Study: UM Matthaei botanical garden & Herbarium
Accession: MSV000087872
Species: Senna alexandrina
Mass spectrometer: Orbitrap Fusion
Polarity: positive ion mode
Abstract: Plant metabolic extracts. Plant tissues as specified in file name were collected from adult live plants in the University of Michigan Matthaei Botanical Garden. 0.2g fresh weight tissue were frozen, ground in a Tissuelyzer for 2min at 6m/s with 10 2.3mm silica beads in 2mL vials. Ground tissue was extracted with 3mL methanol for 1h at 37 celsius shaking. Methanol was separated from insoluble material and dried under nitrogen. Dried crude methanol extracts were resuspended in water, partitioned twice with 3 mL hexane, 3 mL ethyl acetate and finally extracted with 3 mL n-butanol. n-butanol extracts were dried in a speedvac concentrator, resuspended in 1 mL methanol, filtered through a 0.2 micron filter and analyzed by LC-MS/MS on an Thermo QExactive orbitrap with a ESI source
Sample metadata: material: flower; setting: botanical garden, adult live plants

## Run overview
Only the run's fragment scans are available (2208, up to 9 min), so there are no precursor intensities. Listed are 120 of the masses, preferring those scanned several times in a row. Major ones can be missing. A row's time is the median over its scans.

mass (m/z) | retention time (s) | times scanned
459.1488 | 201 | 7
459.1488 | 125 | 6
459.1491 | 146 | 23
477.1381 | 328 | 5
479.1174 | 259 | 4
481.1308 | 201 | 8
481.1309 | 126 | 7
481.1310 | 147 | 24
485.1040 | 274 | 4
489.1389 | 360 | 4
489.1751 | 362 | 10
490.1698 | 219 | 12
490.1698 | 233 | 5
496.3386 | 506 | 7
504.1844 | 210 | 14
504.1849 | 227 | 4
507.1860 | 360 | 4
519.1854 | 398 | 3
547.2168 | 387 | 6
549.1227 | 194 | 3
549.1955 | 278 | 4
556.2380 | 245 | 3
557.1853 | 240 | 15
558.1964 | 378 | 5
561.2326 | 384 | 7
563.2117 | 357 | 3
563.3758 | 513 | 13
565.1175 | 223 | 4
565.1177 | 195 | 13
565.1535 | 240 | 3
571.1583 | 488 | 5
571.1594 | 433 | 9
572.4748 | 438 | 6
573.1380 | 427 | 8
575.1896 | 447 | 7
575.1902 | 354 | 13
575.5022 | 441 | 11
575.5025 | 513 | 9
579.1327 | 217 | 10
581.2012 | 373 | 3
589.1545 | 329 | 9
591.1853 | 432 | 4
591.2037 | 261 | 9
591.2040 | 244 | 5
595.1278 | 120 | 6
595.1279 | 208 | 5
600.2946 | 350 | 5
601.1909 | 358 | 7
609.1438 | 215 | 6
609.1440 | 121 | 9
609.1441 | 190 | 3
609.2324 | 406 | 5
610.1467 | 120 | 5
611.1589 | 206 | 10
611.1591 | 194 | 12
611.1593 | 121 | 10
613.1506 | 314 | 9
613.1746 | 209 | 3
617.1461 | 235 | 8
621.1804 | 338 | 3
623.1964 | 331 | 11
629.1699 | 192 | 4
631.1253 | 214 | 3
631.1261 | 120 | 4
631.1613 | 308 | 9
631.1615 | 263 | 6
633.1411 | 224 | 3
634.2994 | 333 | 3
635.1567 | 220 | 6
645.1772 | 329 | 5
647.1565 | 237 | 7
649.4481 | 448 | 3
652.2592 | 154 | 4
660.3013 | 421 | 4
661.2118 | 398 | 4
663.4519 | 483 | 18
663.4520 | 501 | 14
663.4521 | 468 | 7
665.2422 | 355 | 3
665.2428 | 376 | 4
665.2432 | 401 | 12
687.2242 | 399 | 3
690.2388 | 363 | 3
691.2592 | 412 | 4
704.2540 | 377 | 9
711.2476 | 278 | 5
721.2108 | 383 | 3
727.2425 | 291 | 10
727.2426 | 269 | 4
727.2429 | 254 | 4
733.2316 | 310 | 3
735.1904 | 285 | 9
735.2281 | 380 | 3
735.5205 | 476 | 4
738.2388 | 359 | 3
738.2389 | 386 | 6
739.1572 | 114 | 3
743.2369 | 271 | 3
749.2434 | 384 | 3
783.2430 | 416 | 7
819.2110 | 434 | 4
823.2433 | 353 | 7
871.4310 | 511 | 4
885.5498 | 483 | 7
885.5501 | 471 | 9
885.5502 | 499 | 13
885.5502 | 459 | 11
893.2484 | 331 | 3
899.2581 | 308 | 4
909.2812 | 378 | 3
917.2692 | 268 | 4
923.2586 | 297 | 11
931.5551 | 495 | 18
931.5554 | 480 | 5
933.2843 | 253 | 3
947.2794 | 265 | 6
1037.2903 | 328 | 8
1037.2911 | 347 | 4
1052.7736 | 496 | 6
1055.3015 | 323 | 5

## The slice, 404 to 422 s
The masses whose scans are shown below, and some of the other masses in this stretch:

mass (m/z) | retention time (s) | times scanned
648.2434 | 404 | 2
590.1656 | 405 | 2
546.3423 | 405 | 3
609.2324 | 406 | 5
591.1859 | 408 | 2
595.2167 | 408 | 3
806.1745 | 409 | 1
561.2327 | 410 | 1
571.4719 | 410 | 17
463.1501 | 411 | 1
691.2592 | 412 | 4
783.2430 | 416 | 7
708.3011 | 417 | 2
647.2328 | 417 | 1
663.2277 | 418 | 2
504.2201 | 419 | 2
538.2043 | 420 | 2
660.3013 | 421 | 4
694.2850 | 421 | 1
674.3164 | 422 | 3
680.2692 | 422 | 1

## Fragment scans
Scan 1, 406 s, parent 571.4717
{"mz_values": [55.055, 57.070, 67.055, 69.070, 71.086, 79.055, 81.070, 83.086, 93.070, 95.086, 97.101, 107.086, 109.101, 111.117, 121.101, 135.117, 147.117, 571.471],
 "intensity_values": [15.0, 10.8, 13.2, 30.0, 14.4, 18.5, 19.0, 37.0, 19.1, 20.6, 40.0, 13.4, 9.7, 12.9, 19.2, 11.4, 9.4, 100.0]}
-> Ion formula probably C37H63O4+.
Assigned peaks: 55.055 C4H7+; 57.070 C4H9+; 67.055 C5H7+; 69.070 C5H9+; 71.086 C5H11+; 79.055 C6H7+; 81.070 C6H9+; 83.086 C6H11+; 93.070 C7H9+; 95.086 C7H11+; 97.101 C7H13+; 107.086 C8H11+; 109.101 C8H13+; 111.117 C8H15+; 121.101 C9H13+; 135.117 C10H15+; 147.117 C11H15+; 571.471 C37H63O4+ precursor

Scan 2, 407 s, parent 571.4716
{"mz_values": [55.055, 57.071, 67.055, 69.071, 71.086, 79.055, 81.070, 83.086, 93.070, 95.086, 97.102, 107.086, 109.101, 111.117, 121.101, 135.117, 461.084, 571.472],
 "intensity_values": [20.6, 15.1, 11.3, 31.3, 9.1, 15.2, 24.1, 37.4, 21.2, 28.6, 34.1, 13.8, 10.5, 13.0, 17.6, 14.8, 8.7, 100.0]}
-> Ion formula probably C37H63O4+.
Assigned peaks: 55.055 C4H7+; 57.071 C4H9+; 67.055 C5H7+; 69.071 C5H9+; 71.086 C5H11+; 79.055 C6H7+; 81.070 C6H9+; 83.086 C6H11+; 93.070 C7H9+; 95.086 C7H11+; 97.102 C7H13+; 107.086 C8H11+; 109.101 C8H13+; 111.117 C8H15+; 121.101 C9H13+; 135.117 C10H15+; 571.472 C37H63O4+ precursor

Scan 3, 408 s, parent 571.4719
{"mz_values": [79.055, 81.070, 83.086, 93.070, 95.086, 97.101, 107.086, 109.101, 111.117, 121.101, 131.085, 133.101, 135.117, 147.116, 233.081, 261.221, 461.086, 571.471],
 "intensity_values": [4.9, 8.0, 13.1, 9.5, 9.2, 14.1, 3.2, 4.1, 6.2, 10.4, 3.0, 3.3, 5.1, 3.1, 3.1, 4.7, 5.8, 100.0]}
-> Ion formula probably C37H63O4+.
Assigned peaks: 79.055 C6H7+; 81.070 C6H9+; 83.086 C6H11+; 93.070 C7H9+; 95.086 C7H11+; 97.101 C7H13+; 107.086 C8H11+; 109.101 C8H13+; 111.117 C8H15+; 121.101 C9H13+; 131.085 C10H11+; 133.101 C10H13+; 135.117 C10H15+; 147.116 C11H15+; 233.081 C13H13O4+; 261.221 C18H29O+; 571.471 C37H63O4+ precursor

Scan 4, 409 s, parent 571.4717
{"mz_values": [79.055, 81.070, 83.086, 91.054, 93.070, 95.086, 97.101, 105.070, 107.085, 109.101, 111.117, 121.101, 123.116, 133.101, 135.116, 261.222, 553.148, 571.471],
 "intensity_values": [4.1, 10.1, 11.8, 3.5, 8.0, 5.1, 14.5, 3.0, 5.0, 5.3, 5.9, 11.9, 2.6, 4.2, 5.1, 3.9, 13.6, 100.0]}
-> Ion formula probably C37H63O4+.
Assigned peaks: 79.055 C6H7+; 81.070 C6H9+; 83.086 C6H11+; 91.054 C7H7+; 93.070 C7H9+; 95.086 C7H11+; 97.101 C7H13+; 105.070 C8H9+; 107.085 C8H11+; 109.101 C8H13+; 111.117 C8H15+; 121.101 C9H13+; 123.116 C9H15+; 133.101 C10H13+; 135.116 C10H15+; 261.222 C18H29O+; 571.471 C37H63O4+ precursor

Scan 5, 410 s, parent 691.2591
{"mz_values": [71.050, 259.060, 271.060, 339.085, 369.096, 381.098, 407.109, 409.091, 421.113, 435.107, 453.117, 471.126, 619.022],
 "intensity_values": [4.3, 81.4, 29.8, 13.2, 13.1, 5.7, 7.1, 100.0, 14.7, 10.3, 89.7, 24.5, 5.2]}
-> Ion formula probably C34H43O15+.
Assigned peaks: 71.050 C4H7O+; 259.060 C14H11O5+; 271.060 C15H11O5+; 339.085 C19H15O6+; 369.096 C20H17O7+; 381.098 C21H17O7+; 409.091 C22H17O8+; 421.113 C20H21O10+; 453.117 C24H21O9+

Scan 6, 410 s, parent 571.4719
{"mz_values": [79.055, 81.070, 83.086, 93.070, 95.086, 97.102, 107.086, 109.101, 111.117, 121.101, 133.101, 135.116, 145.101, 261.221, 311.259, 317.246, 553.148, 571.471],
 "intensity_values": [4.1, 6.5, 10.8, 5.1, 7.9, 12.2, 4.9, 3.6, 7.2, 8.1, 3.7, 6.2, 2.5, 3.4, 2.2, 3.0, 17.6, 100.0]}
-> Composition C37H63O4+; not identified further. Class: Glycerolipids.
Assigned peaks: 79.055 C6H7+; 81.070 C6H9+; 83.086 C6H11+; 93.070 C7H9+; 95.086 C7H11+; 97.102 C7H13+; 107.086 C8H11+; 109.101 C8H13+; 111.117 C8H15+; 121.101 C9H13+; 133.101 C10H13+; 135.116 C10H15+; 145.101 C11H13+; 261.221 C18H29O+; 311.259 C19H35O3+; 317.246 C21H33O2+; 571.471 C37H63O4+ precursor

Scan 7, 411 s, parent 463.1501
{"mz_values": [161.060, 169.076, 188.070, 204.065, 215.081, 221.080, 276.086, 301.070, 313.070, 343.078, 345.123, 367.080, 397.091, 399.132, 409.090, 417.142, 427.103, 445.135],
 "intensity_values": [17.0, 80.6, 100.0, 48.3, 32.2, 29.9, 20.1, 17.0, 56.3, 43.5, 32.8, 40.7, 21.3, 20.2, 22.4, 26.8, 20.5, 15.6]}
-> C25H23N2O7+; most likely C25H22N2O7 as [M+H]+. No structure assigned.
Assigned peaks: 161.060 C10H9O2+; 169.076 C11H9N2+; 188.070 C11H10NO2+; 204.065 C11H10NO3+; 215.081 C12H11N2O2+; 221.080 C12H13O4+; 276.086 C14H14NO5+ (C11H9NO2 lost); 301.070 C16H13O6+ (C9H10N2O lost); 313.070 C17H13O6+ (C8H10N2O lost); 345.123 C21H17N2O3+ (C4H6O4 lost); 367.080 C20H15O7+ (C5H8N2 lost)

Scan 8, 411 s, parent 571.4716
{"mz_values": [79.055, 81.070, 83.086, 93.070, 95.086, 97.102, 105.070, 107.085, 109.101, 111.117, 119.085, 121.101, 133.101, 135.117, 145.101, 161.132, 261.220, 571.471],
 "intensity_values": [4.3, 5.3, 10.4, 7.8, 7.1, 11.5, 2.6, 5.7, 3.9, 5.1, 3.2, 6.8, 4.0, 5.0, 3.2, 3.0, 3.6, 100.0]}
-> Ion formula probably C37H63O4+.
Assigned peaks: 79.055 C6H7+; 81.070 C6H9+; 83.086 C6H11+; 93.070 C7H9+; 95.086 C7H11+; 97.102 C7H13+; 105.070 C8H9+; 107.085 C8H11+; 109.101 C8H13+; 111.117 C8H15+; 119.085 C9H11+; 121.101 C9H13+; 133.101 C10H13+; 135.117 C10H15+; 145.101 C11H13+; 161.132 C12H17+; 571.471 C37H63O4+ precursor

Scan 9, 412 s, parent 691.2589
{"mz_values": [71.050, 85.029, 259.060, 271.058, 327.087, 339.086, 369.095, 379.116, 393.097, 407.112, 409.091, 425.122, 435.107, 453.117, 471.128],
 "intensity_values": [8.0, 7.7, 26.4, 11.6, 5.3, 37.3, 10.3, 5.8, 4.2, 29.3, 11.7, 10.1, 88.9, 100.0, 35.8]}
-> Ion formula probably C34H43O15+.
Assigned peaks: 71.050 C4H7O+; 85.029 C4H5O2+; 259.060 C14H11O5+; 327.087 C18H15O6+; 339.086 C19H15O6+; 379.116 C22H19O6+; 393.097 C22H17O7+; 407.112 C23H19O7+; 409.091 C22H17O8+; 425.122 C23H21O8+; 453.117 C24H21O9+; 471.128 C24H23O10+

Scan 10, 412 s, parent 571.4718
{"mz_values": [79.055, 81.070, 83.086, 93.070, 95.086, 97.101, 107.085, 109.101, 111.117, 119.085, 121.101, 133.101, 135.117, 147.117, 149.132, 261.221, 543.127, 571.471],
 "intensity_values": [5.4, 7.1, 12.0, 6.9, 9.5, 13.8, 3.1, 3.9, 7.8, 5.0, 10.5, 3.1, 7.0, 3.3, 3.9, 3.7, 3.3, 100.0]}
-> Ion formula probably C37H63O4+.
Assigned peaks: 79.055 C6H7+; 81.070 C6H9+; 83.086 C6H11+; 93.070 C7H9+; 95.086 C7H11+; 97.101 C7H13+; 107.085 C8H11+; 109.101 C8H13+; 111.117 C8H15+; 119.085 C9H11+; 121.101 C9H13+; 133.101 C10H13+; 135.117 C10H15+; 147.117 C11H15+; 149.132 C11H17+; 261.221 C18H29O+; 571.471 C37H63O4+ precursor

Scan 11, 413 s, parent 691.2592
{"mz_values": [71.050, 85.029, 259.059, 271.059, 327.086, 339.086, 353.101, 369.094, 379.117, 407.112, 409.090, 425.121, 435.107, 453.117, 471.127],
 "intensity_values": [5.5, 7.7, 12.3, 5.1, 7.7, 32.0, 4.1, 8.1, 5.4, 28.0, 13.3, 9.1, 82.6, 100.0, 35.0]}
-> Ion formula probably C34H43O15+.
Assigned peaks: 71.050 C4H7O+; 85.029 C4H5O2+; 259.059 C14H11O5+; 271.059 C15H11O5+; 327.086 C18H15O6+; 339.086 C19H15O6+; 353.101 C20H17O6+; 379.117 C22H19O6+; 407.112 C23H19O7+; 425.121 C23H21O8+; 453.117 C24H21O9+; 471.127 C24H23O10+

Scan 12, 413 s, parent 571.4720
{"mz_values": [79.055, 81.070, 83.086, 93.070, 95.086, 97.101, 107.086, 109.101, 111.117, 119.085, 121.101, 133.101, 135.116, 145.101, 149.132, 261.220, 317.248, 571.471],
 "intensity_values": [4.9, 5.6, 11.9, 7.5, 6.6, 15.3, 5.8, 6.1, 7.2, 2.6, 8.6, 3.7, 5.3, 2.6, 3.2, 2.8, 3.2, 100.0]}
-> Composition C37H63O4+; not identified further.
Assigned peaks: 79.055 C6H7+; 81.070 C6H9+; 83.086 C6H11+; 93.070 C7H9+; 95.086 C7H11+; 97.101 C7H13+; 107.086 C8H11+; 109.101 C8H13+; 111.117 C8H15+; 119.085 C9H11+; 121.101 C9H13+; 133.101 C10H13+; 135.116 C10H15+; 145.101 C11H13+; 149.132 C11H17+; 261.220 C18H29O+; 317.248 C21H33O2+; 571.471 C37H63O4+ precursor

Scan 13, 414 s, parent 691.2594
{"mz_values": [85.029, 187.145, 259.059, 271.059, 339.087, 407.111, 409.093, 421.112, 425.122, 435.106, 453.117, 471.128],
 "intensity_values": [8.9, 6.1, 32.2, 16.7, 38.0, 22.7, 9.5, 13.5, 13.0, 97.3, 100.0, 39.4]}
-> Ion formula probably C34H43O15+.
Assigned peaks: 85.029 C4H5O2+; 271.059 C15H11O5+; 339.087 C19H15O6+; 409.093 C22H17O8+; 421.112 C20H21O10+; 425.122 C23H21O8+; 453.117 C24H21O9+; 471.128 C24H23O10+

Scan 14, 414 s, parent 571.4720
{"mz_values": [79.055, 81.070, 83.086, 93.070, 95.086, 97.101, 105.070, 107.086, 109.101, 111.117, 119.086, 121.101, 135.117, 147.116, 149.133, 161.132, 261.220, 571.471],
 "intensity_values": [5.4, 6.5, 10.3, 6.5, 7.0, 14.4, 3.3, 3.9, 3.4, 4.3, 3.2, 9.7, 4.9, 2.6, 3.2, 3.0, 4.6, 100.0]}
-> Ion formula probably C37H63O4+.
Assigned peaks: 79.055 C6H7+; 81.070 C6H9+; 83.086 C6H11+; 93.070 C7H9+; 95.086 C7H11+; 97.101 C7H13+; 105.070 C8H9+; 107.086 C8H11+; 109.101 C8H13+; 111.117 C8H15+; 119.086 C9H11+; 121.101 C9H13+; 135.117 C10H15+; 147.116 C11H15+; 149.133 C11H17+; 161.132 C12H17+; 571.471 C37H63O4+ precursor

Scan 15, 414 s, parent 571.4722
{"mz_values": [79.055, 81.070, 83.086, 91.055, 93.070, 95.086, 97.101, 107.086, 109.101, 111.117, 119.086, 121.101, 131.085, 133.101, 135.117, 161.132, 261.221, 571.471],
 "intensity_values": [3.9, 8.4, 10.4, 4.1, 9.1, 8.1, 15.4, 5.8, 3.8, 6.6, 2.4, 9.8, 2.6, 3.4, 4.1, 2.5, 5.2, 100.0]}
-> Ion formula probably C37H63O4+.
Assigned peaks: 79.055 C6H7+; 81.070 C6H9+; 83.086 C6H11+; 91.055 C7H7+; 93.070 C7H9+; 95.086 C7H11+; 97.101 C7H13+; 107.086 C8H11+; 109.101 C8H13+; 111.117 C8H15+; 119.086 C9H11+; 121.101 C9H13+; 131.085 C10H11+; 133.101 C10H13+; 135.117 C10H15+; 261.221 C18H29O+; 571.471 C37H63O4+ precursor

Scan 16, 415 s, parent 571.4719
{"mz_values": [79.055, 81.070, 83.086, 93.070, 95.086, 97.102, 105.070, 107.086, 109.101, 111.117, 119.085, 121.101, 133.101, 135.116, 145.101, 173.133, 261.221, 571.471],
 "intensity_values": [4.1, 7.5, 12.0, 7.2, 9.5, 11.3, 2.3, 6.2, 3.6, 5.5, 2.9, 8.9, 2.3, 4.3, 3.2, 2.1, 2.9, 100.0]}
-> Ion formula probably C37H63O4+.
Assigned peaks: 79.055 C6H7+; 81.070 C6H9+; 83.086 C6H11+; 93.070 C7H9+; 95.086 C7H11+; 97.102 C7H13+; 105.070 C8H9+; 107.086 C8H11+; 109.101 C8H13+; 111.117 C8H15+; 119.085 C9H11+; 121.101 C9H13+; 133.101 C10H13+; 135.116 C10H15+; 145.101 C11H13+; 173.133 C13H17+; 261.221 C18H29O+; 571.471 C37H63O4+ precursor

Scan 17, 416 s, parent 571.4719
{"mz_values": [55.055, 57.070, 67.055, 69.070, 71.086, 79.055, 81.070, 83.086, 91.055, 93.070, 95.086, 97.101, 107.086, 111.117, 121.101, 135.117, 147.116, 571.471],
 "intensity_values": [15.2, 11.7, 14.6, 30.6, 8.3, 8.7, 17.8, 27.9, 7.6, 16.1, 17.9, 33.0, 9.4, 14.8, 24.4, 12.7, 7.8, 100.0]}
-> Composition C37H63O4+; not identified further. Class: Glycerolipids.
Assigned peaks: 55.055 C4H7+; 57.070 C4H9+; 67.055 C5H7+; 69.070 C5H9+; 71.086 C5H11+; 79.055 C6H7+; 81.070 C6H9+; 83.086 C6H11+; 91.055 C7H7+; 93.070 C7H9+; 95.086 C7H11+; 97.101 C7H13+; 107.086 C8H11+; 111.117 C8H15+; 121.101 C9H13+; 135.117 C10H15+; 147.116 C11H15+; 571.471 C37H63O4+ precursor

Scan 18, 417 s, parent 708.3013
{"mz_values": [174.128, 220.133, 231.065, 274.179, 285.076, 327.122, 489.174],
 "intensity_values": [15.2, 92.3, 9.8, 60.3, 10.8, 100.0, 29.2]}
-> By mass alone: 174.128 C12H16N+. Tentative formulas, best first: C38H46NO12+, score 0.42.

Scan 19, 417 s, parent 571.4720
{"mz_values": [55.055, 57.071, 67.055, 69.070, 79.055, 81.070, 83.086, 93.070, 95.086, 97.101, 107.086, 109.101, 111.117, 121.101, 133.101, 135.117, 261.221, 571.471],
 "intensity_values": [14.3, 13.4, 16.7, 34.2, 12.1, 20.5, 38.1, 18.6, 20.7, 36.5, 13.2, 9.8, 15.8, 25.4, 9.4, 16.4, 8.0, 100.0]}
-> Ion formula probably C37H63O4+.
Assigned peaks: 55.055 C4H7+; 57.071 C4H9+; 67.055 C5H7+; 69.070 C5H9+; 79.055 C6H7+; 81.070 C6H9+; 83.086 C6H11+; 93.070 C7H9+; 95.086 C7H11+; 97.101 C7H13+; 107.086 C8H11+; 109.101 C8H13+; 111.117 C8H15+; 121.101 C9H13+; 133.101 C10H13+; 135.117 C10H15+; 261.221 C18H29O+; 571.471 C37H63O4+ precursor

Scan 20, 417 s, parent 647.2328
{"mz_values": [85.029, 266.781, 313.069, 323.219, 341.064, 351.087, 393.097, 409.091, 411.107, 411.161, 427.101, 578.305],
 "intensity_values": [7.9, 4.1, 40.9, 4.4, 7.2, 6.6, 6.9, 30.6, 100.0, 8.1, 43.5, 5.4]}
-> Ion formula probably C32H39O14+.
Assigned peaks: 85.029 C4H5O2+; 313.069 C17H13O6+; 351.087 C20H15O6+; 393.097 C22H17O7+; 409.091 C22H17O8+; 411.107 C22H19O8+; 427.101 C22H19O9+

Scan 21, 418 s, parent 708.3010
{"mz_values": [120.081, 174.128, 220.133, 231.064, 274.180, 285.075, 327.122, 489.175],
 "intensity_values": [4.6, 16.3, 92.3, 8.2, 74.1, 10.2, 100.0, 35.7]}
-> By mass alone: 174.128 C12H16N+. Tentative formulas, best first: C38H46NO12+, score 0.48.

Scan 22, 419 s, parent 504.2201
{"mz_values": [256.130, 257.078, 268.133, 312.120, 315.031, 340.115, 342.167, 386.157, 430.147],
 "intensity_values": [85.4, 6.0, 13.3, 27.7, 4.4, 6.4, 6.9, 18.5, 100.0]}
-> Not annotated.

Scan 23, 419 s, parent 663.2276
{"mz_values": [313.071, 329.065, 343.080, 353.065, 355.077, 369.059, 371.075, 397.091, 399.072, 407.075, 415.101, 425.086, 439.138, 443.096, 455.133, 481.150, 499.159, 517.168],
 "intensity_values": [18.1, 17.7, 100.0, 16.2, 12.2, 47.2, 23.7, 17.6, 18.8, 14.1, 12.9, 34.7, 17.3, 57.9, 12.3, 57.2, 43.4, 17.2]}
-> C32H39O15+; most likely C32H38O15 as [M+H]+. No structure assigned.
Assigned peaks: 313.071 C17H13O6+; 329.065 C17H13O7+; 343.080 C18H15O7+; 353.065 C19H13O7+; 371.075 C19H15O8+; 397.091 C21H17O8+; 399.072 C20H15O9+; 415.101 C21H19O9+; 425.086 C22H17O9+; 439.138 C24H23O8+; 443.096 C22H19O10+; 455.133 C24H23O9+; 481.150 C26H25O9+ (C6H14O6 lost); 499.159 C26H27O10+ (C6H12O5 lost)

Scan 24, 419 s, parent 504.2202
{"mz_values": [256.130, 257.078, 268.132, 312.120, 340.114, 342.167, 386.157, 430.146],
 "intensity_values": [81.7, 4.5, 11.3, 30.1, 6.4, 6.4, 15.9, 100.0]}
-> Tentative formulas, best first: C24H35NNaO9+, score 0.28.

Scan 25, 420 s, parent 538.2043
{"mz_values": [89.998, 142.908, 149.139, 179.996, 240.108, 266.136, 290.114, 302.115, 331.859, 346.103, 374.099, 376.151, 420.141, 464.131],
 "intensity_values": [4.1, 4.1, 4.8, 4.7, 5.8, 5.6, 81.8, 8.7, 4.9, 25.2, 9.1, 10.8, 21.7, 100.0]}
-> Losses from the precursor: C6H10O5 to 376.151. Tentative formulas, best first: C27H33NNaO9+, score 0.55; C22H37NO12P+, score 0.35. If right, neutral C27H33NO9, [M+Na]+. Assuming C27H33NNaO9+: assigned product ions: 464.131 C23H23NNaO8+, 420.141 C22H23NNaO6+, 376.151 C21H23NNaO4+, 374.099 C20H17NNaO5+, 302.115 C18H17NNaO2+, 290.114 C17H17NNaO2+, 266.136 C12H21NNaO4+, 240.108 C8H18NO7+.

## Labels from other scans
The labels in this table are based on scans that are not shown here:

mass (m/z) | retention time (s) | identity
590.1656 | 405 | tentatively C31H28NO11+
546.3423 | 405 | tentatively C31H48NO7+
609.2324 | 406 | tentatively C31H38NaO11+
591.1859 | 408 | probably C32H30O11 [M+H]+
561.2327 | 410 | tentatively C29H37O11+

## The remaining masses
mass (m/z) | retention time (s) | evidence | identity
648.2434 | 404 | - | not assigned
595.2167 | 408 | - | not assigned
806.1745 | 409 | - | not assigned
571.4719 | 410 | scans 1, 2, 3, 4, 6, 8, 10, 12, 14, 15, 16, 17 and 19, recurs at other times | tentatively C37H63O4+ (perhaps background, or a peak's tail)
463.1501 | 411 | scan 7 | probably C25H22N2O7 [M+H]+
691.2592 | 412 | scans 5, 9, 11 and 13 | tentatively C34H43O15+
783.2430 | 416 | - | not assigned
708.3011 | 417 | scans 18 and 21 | not assigned
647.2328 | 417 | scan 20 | tentatively C32H39O14+
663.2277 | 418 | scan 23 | probably C32H38O15 [M+H]+
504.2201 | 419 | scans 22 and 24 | not assigned
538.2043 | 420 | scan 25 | not assigned
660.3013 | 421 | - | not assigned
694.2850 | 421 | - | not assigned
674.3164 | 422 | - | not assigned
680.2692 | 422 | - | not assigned